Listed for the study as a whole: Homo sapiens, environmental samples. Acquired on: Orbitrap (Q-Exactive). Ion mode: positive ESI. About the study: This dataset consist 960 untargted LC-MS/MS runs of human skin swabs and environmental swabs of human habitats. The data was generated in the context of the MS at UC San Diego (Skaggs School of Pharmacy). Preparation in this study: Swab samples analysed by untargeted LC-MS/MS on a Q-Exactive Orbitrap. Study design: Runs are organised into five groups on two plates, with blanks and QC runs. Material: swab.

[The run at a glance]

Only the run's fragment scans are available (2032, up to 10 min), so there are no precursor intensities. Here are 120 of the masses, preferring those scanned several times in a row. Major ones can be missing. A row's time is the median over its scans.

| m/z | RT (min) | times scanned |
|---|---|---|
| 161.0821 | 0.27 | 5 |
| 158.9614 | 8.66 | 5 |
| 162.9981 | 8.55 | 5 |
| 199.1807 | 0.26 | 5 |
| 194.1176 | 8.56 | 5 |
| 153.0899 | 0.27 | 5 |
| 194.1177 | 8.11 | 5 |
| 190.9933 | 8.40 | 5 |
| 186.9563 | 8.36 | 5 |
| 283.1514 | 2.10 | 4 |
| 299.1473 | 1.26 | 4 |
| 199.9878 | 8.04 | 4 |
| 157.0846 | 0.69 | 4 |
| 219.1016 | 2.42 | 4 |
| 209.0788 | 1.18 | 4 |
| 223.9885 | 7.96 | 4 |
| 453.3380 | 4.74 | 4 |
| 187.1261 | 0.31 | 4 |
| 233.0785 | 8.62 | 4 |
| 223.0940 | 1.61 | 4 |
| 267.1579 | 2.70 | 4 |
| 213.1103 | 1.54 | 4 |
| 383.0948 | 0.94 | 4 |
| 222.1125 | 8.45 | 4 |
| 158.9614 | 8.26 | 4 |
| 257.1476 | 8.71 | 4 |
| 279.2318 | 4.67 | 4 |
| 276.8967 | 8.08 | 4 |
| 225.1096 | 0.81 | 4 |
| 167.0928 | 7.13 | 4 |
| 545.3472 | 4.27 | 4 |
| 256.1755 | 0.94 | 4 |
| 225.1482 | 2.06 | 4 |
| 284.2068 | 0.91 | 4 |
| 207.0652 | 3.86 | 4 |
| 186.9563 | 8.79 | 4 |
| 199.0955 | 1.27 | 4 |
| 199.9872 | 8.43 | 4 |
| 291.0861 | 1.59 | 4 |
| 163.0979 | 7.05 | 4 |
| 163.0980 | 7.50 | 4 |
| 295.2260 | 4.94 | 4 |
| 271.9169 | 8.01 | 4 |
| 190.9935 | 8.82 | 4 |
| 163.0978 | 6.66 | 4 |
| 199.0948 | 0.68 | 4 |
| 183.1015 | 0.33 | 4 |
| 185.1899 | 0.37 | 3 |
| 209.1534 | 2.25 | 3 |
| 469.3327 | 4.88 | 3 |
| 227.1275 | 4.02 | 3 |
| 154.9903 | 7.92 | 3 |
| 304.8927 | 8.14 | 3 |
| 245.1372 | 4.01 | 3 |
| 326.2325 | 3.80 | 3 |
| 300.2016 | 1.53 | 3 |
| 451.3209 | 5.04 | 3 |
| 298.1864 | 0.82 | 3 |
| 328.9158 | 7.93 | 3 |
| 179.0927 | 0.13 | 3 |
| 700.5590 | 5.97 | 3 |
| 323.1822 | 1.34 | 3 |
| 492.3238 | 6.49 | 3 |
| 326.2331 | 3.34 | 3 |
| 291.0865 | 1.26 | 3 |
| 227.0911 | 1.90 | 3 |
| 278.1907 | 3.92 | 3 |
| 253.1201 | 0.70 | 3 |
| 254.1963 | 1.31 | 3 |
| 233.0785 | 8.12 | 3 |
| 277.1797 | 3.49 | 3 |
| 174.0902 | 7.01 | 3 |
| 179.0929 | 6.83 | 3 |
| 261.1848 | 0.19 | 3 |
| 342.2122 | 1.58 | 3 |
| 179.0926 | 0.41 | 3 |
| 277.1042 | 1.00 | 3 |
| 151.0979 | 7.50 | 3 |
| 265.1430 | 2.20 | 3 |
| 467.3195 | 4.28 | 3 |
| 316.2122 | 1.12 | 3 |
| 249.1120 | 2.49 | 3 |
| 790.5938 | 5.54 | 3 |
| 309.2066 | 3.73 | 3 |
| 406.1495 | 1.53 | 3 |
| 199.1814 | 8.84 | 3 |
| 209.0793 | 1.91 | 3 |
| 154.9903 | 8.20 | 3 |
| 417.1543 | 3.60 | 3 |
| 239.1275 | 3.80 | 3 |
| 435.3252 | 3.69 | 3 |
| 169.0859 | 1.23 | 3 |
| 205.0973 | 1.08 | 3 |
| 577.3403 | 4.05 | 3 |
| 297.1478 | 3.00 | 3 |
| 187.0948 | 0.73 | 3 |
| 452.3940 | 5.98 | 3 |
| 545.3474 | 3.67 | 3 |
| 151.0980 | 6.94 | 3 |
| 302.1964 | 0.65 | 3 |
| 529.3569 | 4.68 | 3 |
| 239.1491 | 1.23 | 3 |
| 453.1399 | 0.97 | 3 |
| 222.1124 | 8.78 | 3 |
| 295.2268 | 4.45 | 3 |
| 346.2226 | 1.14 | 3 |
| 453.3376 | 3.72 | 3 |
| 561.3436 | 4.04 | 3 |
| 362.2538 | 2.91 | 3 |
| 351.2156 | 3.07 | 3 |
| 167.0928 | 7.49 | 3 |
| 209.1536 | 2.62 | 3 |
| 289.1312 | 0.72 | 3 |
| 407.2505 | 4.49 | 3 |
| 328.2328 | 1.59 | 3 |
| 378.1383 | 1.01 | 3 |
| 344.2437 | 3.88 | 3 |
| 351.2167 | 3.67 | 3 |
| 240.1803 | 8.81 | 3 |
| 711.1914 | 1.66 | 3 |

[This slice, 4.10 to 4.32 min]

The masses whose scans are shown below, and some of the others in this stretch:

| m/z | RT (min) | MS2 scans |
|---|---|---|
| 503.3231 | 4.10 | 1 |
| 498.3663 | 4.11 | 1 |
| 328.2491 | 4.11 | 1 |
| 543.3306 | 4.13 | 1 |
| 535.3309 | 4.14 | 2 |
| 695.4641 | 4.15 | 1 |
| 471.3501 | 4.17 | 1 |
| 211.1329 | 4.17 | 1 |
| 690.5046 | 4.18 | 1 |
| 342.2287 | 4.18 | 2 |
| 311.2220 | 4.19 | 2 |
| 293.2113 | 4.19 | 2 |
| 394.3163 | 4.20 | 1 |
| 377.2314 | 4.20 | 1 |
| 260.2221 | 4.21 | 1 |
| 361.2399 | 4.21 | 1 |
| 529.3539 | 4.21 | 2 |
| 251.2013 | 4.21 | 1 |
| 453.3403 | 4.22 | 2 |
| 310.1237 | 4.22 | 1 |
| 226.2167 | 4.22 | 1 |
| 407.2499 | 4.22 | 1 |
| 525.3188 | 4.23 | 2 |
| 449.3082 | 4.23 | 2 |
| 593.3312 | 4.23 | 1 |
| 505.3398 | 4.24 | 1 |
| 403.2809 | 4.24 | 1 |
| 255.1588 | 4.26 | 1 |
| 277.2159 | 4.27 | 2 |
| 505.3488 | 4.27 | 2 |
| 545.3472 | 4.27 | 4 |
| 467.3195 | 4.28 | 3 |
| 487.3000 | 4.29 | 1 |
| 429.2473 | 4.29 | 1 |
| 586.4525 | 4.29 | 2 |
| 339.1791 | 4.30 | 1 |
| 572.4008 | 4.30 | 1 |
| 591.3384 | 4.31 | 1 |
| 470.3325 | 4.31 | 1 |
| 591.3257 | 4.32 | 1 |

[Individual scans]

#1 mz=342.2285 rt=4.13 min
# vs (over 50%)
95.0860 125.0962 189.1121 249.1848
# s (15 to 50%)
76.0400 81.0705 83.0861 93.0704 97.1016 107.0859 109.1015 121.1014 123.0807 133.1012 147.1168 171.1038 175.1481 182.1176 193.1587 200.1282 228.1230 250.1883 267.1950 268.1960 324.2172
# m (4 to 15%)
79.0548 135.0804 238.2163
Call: A weak lead: FA 16:2;O2 amide of glycine, C18H31NO5, [M+H]+.
Annotated peaks:
- 76.0400 C2H6NO2+
- 79.0548 C6H7+
- 81.0705 C6H9+
- 83.0861 C6H11+
- 93.0704 C7H9+
- 95.0860 C7H11+
- 97.1016 C7H13+
- 107.0859 C8H11+
- 109.1015 C8H13+
- 121.1014 C9H13+
- 147.1168 C11H15+
- 171.1038 C12H13N+•
- 175.1481 C13H19+
- 182.1176 C10H16NO2+
- 189.1121 C9H17O4+
- 193.1587 C13H21O+
- 200.1282 C10H18NO3+
- 228.1230 C11H18NO4+
- 238.2163 C15H28NO+
- 249.1848 C16H25O2+ loss of C2H7NO3
- 267.1950 C16H27O3+ loss of C2H5NO2
- 324.2172 C18H30NO4+ loss of H2O

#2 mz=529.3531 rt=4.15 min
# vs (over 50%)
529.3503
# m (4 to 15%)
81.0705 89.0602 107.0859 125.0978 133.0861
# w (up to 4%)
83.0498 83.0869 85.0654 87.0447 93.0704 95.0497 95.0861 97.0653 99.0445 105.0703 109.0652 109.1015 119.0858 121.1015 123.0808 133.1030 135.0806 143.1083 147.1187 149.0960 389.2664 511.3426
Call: Mass differences fit H2O to 511.3426. Low-mass fragments fit 121.1015 C9H13+, 119.0858 C9H11+, 109.1015 C8H13+, 109.0652 C7H9O+, 107.0859 C8H11+, 105.0703 C8H9+, 99.0445 C5H7O2+, 97.0653 C6H9O+, 95.0861 C7H11+, 95.0497 C6H7O+, 93.0704 C7H9+, 89.0602 C4H9O2+, 87.0447 C4H7O2+, 85.0654 C5H9O+, 83.0498 C5H7O+, 81.0705 C6H9+. Often a marker: 89.0602 (polyethylene glycol unit); isomers are possible. No confident formula. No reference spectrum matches.

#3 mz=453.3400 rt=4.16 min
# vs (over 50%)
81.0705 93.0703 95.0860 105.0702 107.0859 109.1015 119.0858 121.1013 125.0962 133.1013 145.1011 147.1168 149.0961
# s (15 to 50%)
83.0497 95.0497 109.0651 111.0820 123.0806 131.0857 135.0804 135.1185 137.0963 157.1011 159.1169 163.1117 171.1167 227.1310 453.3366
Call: Ranked ion formulas (unconfirmed): C27H49O3S+ 0.51; C23H49O8+ 0.40. If right, neutral C27H48O3S, [M+H]+. If C27H49O3S+: assigned product ions: 171.1167 C13H15+, 163.1117 C11H15O+, 159.1169 C12H15+, 157.1011 C12H13+, 149.0961 C10H13O+, 147.1168 C11H15+, 145.1011 C11H13+, 137.0963 C9H13O+, 131.0857 C10H11+, 121.1013 C9H13+, 119.0858 C9H11+, 109.1015 C8H13+, 109.0651 C7H9O+, 107.0859 C8H11+, 105.0702 C8H9+, 95.0860 C7H11+, 95.0497 C6H7O+, 93.0703 C7H9+, 83.0497 C5H7O+, 81.0705 C6H9+. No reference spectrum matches.

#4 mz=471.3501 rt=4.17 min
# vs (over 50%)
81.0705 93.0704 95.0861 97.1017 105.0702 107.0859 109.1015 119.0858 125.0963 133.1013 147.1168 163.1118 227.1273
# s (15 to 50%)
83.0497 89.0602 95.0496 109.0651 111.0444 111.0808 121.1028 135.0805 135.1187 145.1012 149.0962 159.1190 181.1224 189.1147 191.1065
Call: Ion C30H47O4+, likely [M+H]+ of C30H46O4; structure open.
Annotated peaks:
- 81.0705 C6H9+
- 83.0497 C5H7O+
- 93.0704 C7H9+
- 95.0496 C6H7O+
- 95.0861 C7H11+
- 97.1017 C7H13+
- 105.0702 C8H9+
- 107.0859 C8H11+
- 109.0651 C7H9O+
- 109.1015 C8H13+
- 111.0444 C6H7O2+
- 111.0808 C7H11O+
- 119.0858 C9H11+
- 145.1012 C11H13+
- 147.1168 C11H15+
- 149.0962 C10H13O+
- 163.1118 C11H15O+
- 181.1224 C11H17O2+
- 191.1065 C12H15O2+
- 227.1273 C12H19O4+

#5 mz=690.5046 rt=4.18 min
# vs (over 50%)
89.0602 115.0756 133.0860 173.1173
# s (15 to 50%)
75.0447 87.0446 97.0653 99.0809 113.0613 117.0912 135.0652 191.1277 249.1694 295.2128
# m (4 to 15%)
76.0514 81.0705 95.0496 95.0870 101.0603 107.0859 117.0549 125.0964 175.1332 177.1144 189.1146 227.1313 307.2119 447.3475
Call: Ranked ion formulas (unconfirmed): C37H73NO8P+ 0.52. If right, neutral C37H72NO8P, [M+H]+. If C37H73NO8P+: assigned product ions: 249.1694 C12H25O5+, 191.1277 C9H19O4+, 175.1332 C9H19O3+, 173.1173 C9H17O3+, 117.0912 C6H13O2+, 117.0549 C5H9O3+, 115.0756 C6H11O2+, 107.0859 C8H11+, 101.0603 C5H9O2+, 99.0809 C6H11O+, 97.0653 C6H9O+, 95.0496 C6H7O+, 87.0446 C4H7O2+, 81.0705 C6H9+, 75.0447 C3H7O2+. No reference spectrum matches.

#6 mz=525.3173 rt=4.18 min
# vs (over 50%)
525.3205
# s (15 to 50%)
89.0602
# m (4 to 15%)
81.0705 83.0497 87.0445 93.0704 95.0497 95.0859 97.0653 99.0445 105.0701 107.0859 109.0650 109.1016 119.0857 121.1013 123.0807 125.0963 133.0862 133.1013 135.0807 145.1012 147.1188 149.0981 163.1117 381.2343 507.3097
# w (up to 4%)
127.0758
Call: Tentative composition C30H46NaO6+. This ion alone may not settle the call.
Annotated peaks:
- 81.0705 C6H9+
- 83.0497 C5H7O+
- 87.0445 C4H7O2+
- 93.0704 C7H9+
- 95.0497 C6H7O+
- 95.0859 C7H11+
- 97.0653 C6H9O+
- 99.0445 C5H7O2+
- 105.0701 C8H9+
- 107.0859 C8H11+
- 109.0650 C7H9O+
- 109.1016 C8H13+
- 119.0857 C9H11+
- 121.1013 C9H13+
- 127.0758 C7H11O2+
- 145.1012 C11H13+
- 163.1117 C11H15O+
- 507.3097 C30H44NaO5+ loss of H2O
- 525.3205 precursor

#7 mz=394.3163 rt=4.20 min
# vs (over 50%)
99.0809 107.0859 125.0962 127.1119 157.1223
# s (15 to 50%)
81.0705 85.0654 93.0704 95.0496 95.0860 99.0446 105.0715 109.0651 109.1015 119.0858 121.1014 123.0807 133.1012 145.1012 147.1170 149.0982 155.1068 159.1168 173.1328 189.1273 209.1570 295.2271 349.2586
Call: Mass differences fit C2H7N to 349.2586. Ranked ion formulas (unconfirmed): C20H44NO6+ 0.74. If C20H44NO6+: assigned ions: 349.2586 C18H37O6+, 295.2271 C18H31O3+, 189.1273 C13H17O+, 173.1328 C13H17+, 159.1168 C12H15+, 157.1223 C9H17O2+, 155.1068 C9H15O2+, 147.1170 C11H15+, 145.1012 C11H13+, 127.1119 C8H15O+, 121.1014 C9H13+, 119.0858 C9H11+, 109.1015 C8H13+, 109.0651 C7H9O+, 107.0859 C8H11+, 99.0809 C6H11O+, 99.0446 C5H7O2+, 95.0860 C7H11+, 95.0496 C6H7O+, 93.0704 C7H9+, 85.0654 C5H9O+, 81.0705 C6H9+. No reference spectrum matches.

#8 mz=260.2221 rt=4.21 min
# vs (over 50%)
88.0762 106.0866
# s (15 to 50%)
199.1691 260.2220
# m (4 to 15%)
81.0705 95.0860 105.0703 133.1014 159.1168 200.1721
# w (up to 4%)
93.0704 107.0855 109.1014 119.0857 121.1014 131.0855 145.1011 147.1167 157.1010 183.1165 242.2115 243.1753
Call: [M+H]+ of C14H29NO3, probably N,N-bis(2-hydroxyethyl)decanamide, CCCCCCCCCC(=O)N(CCO)CCO. Likely class: Fatty Acyls.
Annotated peaks:
- 81.0705 C6H9+
- 88.0762 C4H10NO+
- 95.0860 C7H11+
- 105.0703 C8H9+
- 106.0866 C4H12NO2+
- 199.1691 C12H23O2+ loss of C2H7NO
- 260.2220 precursor
Chance of each structure for C14H29NO3 [M+H]+:
- N,N-bis(2-hydroxyethyl)decanamide, CCCCCCCCCC(=O)N(CCO)CCO 0.72
- something else 0.28

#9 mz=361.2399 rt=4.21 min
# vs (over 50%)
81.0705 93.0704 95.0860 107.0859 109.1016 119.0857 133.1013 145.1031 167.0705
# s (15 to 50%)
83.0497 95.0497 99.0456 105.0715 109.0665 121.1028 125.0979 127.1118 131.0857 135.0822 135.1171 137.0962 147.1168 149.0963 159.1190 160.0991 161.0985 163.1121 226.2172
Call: Low-mass fragments fit 149.0963 C10H13O+, 147.1168 C11H15+, 137.0962 C9H13O+, 135.1171 C10H15+, 131.0857 C10H11+, 119.0857 C9H11+, 109.1016 C8H13+, 107.0859 C8H11+, 95.0860 C7H11+, 95.0497 C6H7O+, 93.0704 C7H9+, 83.0497 C5H7O+, 81.0705 C6H9+. No confident formula. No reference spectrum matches.

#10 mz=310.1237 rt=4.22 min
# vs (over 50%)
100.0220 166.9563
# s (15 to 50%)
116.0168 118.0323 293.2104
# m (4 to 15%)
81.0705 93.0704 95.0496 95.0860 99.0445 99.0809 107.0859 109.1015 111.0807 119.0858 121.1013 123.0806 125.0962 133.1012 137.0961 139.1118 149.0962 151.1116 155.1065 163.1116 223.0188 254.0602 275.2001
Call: Low-mass fragments fit 121.1013 C9H13+, 119.0858 C9H11+, 111.0807 C7H11O+, 109.1015 C8H13+, 107.0859 C8H11+, 99.0809 C6H11O+, 99.0445 C5H7O2+, 95.0860 C7H11+, 95.0496 C6H7O+, 93.0704 C7H9+, 81.0705 C6H9+. No confident formula. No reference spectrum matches.

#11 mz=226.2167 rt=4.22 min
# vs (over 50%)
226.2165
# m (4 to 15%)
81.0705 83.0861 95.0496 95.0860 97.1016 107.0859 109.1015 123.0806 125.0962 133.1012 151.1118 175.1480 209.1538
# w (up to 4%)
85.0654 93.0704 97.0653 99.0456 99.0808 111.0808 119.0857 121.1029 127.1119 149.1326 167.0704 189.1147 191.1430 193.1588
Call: Tentative composition C14H28NO+. A better scan would help confirm this.
Annotated peaks:
- 81.0705 C6H9+
- 83.0861 C6H11+
- 85.0654 C5H9O+
- 93.0704 C7H9+
- 95.0496 C6H7O+
- 95.0860 C7H11+
- 97.0653 C6H9O+
- 97.1016 C7H13+
- 99.0808 C6H11O+
- 107.0859 C8H11+
- 109.1015 C8H13+
- 111.0808 C7H11O+
- 119.0857 C9H11+
- 127.1119 C8H15O+ loss of C6H13N
- 149.1326 C11H17+
- 226.2165 precursor

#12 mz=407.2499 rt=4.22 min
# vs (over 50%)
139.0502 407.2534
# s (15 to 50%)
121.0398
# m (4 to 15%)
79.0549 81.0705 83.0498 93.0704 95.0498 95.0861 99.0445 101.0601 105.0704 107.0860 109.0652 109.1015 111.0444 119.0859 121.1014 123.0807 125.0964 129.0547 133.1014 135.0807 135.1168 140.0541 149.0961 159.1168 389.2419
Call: Low-mass fragments fit 139.0502 C6H7N2O2+, 135.1168 C10H15+, 129.0547 C6H9O3+, 121.1014 C9H13+, 119.0859 C9H11+, 111.0444 C6H7O2+, 109.1015 C8H13+, 109.0652 C7H9O+, 107.0860 C8H11+, 101.0601 C5H9O2+, 95.0861 C7H11+, 95.0498 C6H7O+, 93.0704 C7H9+, 83.0498 C5H7O+, 81.0705 C6H9+. No confident formula. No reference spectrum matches.

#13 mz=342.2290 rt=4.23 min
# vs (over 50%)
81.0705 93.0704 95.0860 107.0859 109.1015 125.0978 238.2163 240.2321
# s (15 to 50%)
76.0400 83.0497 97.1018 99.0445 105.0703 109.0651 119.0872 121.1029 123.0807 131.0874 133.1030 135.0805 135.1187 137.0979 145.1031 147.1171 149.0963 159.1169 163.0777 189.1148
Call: Tentative composition C18H32NO5+. A better scan would help confirm this.
Annotated peaks:
- 76.0400 C2H6NO2+
- 81.0705 C6H9+
- 83.0497 C5H7O+
- 93.0704 C7H9+
- 95.0860 C7H11+
- 97.1018 C7H13+
- 99.0445 C5H7O2+
- 105.0703 C8H9+
- 107.0859 C8H11+
- 109.0651 C7H9O+
- 109.1015 C8H13+
- 147.1171 C11H15+
- 149.0963 C10H13O+
- 159.1169 C12H15+
- 238.2163 C15H28NO+
- 240.2321 C15H30NO+

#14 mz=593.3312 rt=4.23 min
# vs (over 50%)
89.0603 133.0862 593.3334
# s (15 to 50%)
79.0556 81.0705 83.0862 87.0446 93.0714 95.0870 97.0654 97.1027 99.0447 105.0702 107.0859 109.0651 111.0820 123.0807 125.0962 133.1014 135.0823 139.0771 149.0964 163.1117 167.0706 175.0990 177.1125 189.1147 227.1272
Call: Low-mass fragments fit 149.0964 C10H13O+, 109.0651 C7H9O+, 107.0859 C8H11+, 105.0702 C8H9+, 99.0447 C5H7O2+, 97.0654 C6H9O+, 89.0603 C4H9O2+, 87.0446 C4H7O2+, 83.0862 C6H11+, 81.0705 C6H9+. Often a marker: 89.0603 (polyethylene glycol unit); isomers are possible. No confident formula. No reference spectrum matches.

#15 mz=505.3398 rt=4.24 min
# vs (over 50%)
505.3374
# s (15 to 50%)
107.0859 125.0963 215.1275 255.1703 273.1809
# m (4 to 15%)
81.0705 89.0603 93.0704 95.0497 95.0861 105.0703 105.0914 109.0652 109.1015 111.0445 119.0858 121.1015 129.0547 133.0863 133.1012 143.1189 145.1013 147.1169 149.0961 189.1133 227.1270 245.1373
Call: Low-mass fragments fit 147.1169 C11H15+, 145.1013 C11H13+, 143.1189 C7H15N2O+, 129.0547 C6H9O3+, 121.1015 C9H13+, 119.0858 C9H11+, 111.0445 C6H7O2+, 109.1015 C8H13+, 109.0652 C7H9O+, 107.0859 C8H11+, 105.0914 C5H13O2+, 105.0703 C8H9+, 95.0861 C7H11+, 95.0497 C6H7O+, 93.0704 C7H9+, 89.0603 C4H9O2+, 81.0705 C6H9+. Often a marker: 89.0603 (polyethylene glycol unit); isomers are possible. No confident formula. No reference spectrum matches.

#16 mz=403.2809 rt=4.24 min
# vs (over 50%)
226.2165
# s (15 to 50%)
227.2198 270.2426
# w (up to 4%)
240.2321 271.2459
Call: Tentative composition C20H39N2O6+. Likely class: Carboxylic acids and derivatives.
Annotated peaks:
- 226.2165 C14H28NO+
- 270.2426 C16H32NO2+
Chance of each structure for C20H38N2O6 [M+H]+:
- CCCCCCCCCCCC(=O)N(CCO)CCN(CC(=O)O)CC(=O)O 0.28
- CCCCCCCCCCCC(=O)NCCN(CCOCC(=O)O)CC(=O)O 0.10
- something else 0.62

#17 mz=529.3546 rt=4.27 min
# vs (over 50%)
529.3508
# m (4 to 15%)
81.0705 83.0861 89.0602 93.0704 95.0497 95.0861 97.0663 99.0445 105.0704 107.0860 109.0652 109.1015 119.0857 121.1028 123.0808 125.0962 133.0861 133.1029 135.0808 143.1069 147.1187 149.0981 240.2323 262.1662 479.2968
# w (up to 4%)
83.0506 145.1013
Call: Low-mass fragments fit 145.1013 C11H13+, 143.1069 C8H15O2+, 119.0857 C9H11+, 109.1015 C8H13+, 109.0652 C7H9O+, 107.0860 C8H11+, 105.0704 C8H9+, 99.0445 C5H7O2+, 95.0861 C7H11+, 95.0497 C6H7O+, 93.0704 C7H9+, 89.0602 C4H9O2+, 83.0861 C6H11+, 81.0705 C6H9+. Often a marker: 89.0602 (polyethylene glycol unit); isomers are possible. No confident formula. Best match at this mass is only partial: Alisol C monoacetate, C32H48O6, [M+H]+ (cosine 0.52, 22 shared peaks). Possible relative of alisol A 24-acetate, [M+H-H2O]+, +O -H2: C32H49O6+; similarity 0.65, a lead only.

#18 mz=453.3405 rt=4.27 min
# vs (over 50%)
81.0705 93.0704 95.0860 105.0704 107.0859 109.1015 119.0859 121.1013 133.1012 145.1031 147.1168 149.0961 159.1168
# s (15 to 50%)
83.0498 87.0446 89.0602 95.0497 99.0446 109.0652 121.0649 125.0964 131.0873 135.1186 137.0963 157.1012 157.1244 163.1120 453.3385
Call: Low-mass fragments fit 163.1120 C11H15O+, 159.1168 C12H15+, 157.1012 C12H13+, 147.1168 C11H15+, 137.0963 C9H13O+, 121.1013 C9H13+, 121.0649 C8H9O+, 119.0859 C9H11+, 109.1015 C8H13+, 109.0652 C7H9O+, 107.0859 C8H11+, 105.0704 C8H9+, 99.0446 C5H7O2+, 95.0860 C7H11+, 95.0497 C6H7O+, 93.0704 C7H9+, 89.0602 C4H9O2+, 87.0446 C4H7O2+, 83.0498 C5H7O+, 81.0705 C6H9+. Often a marker: 89.0602 (polyethylene glycol unit); isomers are possible. Ranked ion formulas (unconfirmed): C23H49O8+ 0.10. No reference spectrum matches.

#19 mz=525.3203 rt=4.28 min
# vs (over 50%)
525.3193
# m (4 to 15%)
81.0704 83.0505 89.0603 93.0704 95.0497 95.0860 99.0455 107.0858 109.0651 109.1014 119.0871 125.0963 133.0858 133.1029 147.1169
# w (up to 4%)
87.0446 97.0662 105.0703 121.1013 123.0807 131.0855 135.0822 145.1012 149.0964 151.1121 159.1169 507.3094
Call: Mass differences fit H2O to 507.3094. Low-mass fragments fit 159.1169 C12H15+, 151.1121 C10H15O+, 149.0964 C10H13O+, 147.1169 C11H15+, 145.1012 C11H13+, 131.0855 C10H11+, 121.1013 C9H13+, 109.1014 C8H13+, 109.0651 C7H9O+, 107.0858 C8H11+, 105.0703 C8H9+, 95.0860 C7H11+, 95.0497 C6H7O+, 93.0704 C7H9+, 89.0603 C4H9O2+, 87.0446 C4H7O2+, 81.0704 C6H9+. Often a marker: 89.0603 (polyethylene glycol unit); isomers are possible. No confident formula. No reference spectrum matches. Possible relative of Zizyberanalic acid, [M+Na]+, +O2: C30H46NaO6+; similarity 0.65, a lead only.

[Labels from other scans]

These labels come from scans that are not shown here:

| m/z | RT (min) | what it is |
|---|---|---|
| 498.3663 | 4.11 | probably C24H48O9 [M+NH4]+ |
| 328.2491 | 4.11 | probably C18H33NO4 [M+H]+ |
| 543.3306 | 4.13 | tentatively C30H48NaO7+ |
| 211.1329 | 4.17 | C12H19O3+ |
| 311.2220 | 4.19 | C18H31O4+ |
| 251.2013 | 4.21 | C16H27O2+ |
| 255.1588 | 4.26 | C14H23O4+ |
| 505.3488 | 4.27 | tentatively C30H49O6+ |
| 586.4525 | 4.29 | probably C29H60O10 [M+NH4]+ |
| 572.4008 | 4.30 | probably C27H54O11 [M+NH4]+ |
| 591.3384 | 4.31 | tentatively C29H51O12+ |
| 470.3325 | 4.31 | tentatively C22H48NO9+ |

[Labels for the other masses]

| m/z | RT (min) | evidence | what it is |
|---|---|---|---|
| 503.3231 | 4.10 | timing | probably [M+Na]+ of the molecule that gives 498.3663 (C24H48O9) |
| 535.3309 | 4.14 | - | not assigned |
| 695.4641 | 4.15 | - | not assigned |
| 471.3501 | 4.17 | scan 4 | probably C30H46O4 [M+H]+ |
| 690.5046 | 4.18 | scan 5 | not assigned |
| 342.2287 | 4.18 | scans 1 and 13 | tentatively FA 16:2;O2 amide of glycine, C18H31NO5 [M+H]+ |
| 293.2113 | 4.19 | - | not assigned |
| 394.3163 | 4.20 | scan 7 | not assigned |
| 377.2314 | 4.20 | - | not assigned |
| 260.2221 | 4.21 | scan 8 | likely N,N-bis(2-hydroxyethyl)decanamide, C14H29NO3 [M+H]+, usually a lab contaminant |
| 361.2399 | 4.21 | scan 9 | not assigned |
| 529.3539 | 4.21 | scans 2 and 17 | not assigned |
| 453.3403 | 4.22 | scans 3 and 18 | not assigned |
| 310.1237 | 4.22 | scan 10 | not assigned |
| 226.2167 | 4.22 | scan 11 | tentatively C14H28NO+ |
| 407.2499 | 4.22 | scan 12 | not assigned |
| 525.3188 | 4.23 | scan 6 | tentatively C30H46NaO6+ |
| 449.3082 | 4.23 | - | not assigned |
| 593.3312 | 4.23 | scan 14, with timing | probably [M+K]+ of the molecule that gives 572.4008 (C27H54O11) |
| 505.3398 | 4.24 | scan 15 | not assigned |
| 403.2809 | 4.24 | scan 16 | tentatively C20H39N2O6+ |
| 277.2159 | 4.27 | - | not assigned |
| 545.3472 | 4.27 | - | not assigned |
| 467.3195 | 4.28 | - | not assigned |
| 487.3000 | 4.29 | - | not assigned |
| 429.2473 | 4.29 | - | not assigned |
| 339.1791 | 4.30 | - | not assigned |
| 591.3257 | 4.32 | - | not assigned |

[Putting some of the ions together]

- At 4.11 min, 2 masses probably come from one molecule, C24H48O9: 498.3663 [M+NH4]+ and 503.3231 [M+Na]+.
- At 4.30 min, 2 masses probably come from one molecule, C27H54O11: 572.4008 [M+NH4]+ and 593.3312 [M+K]+.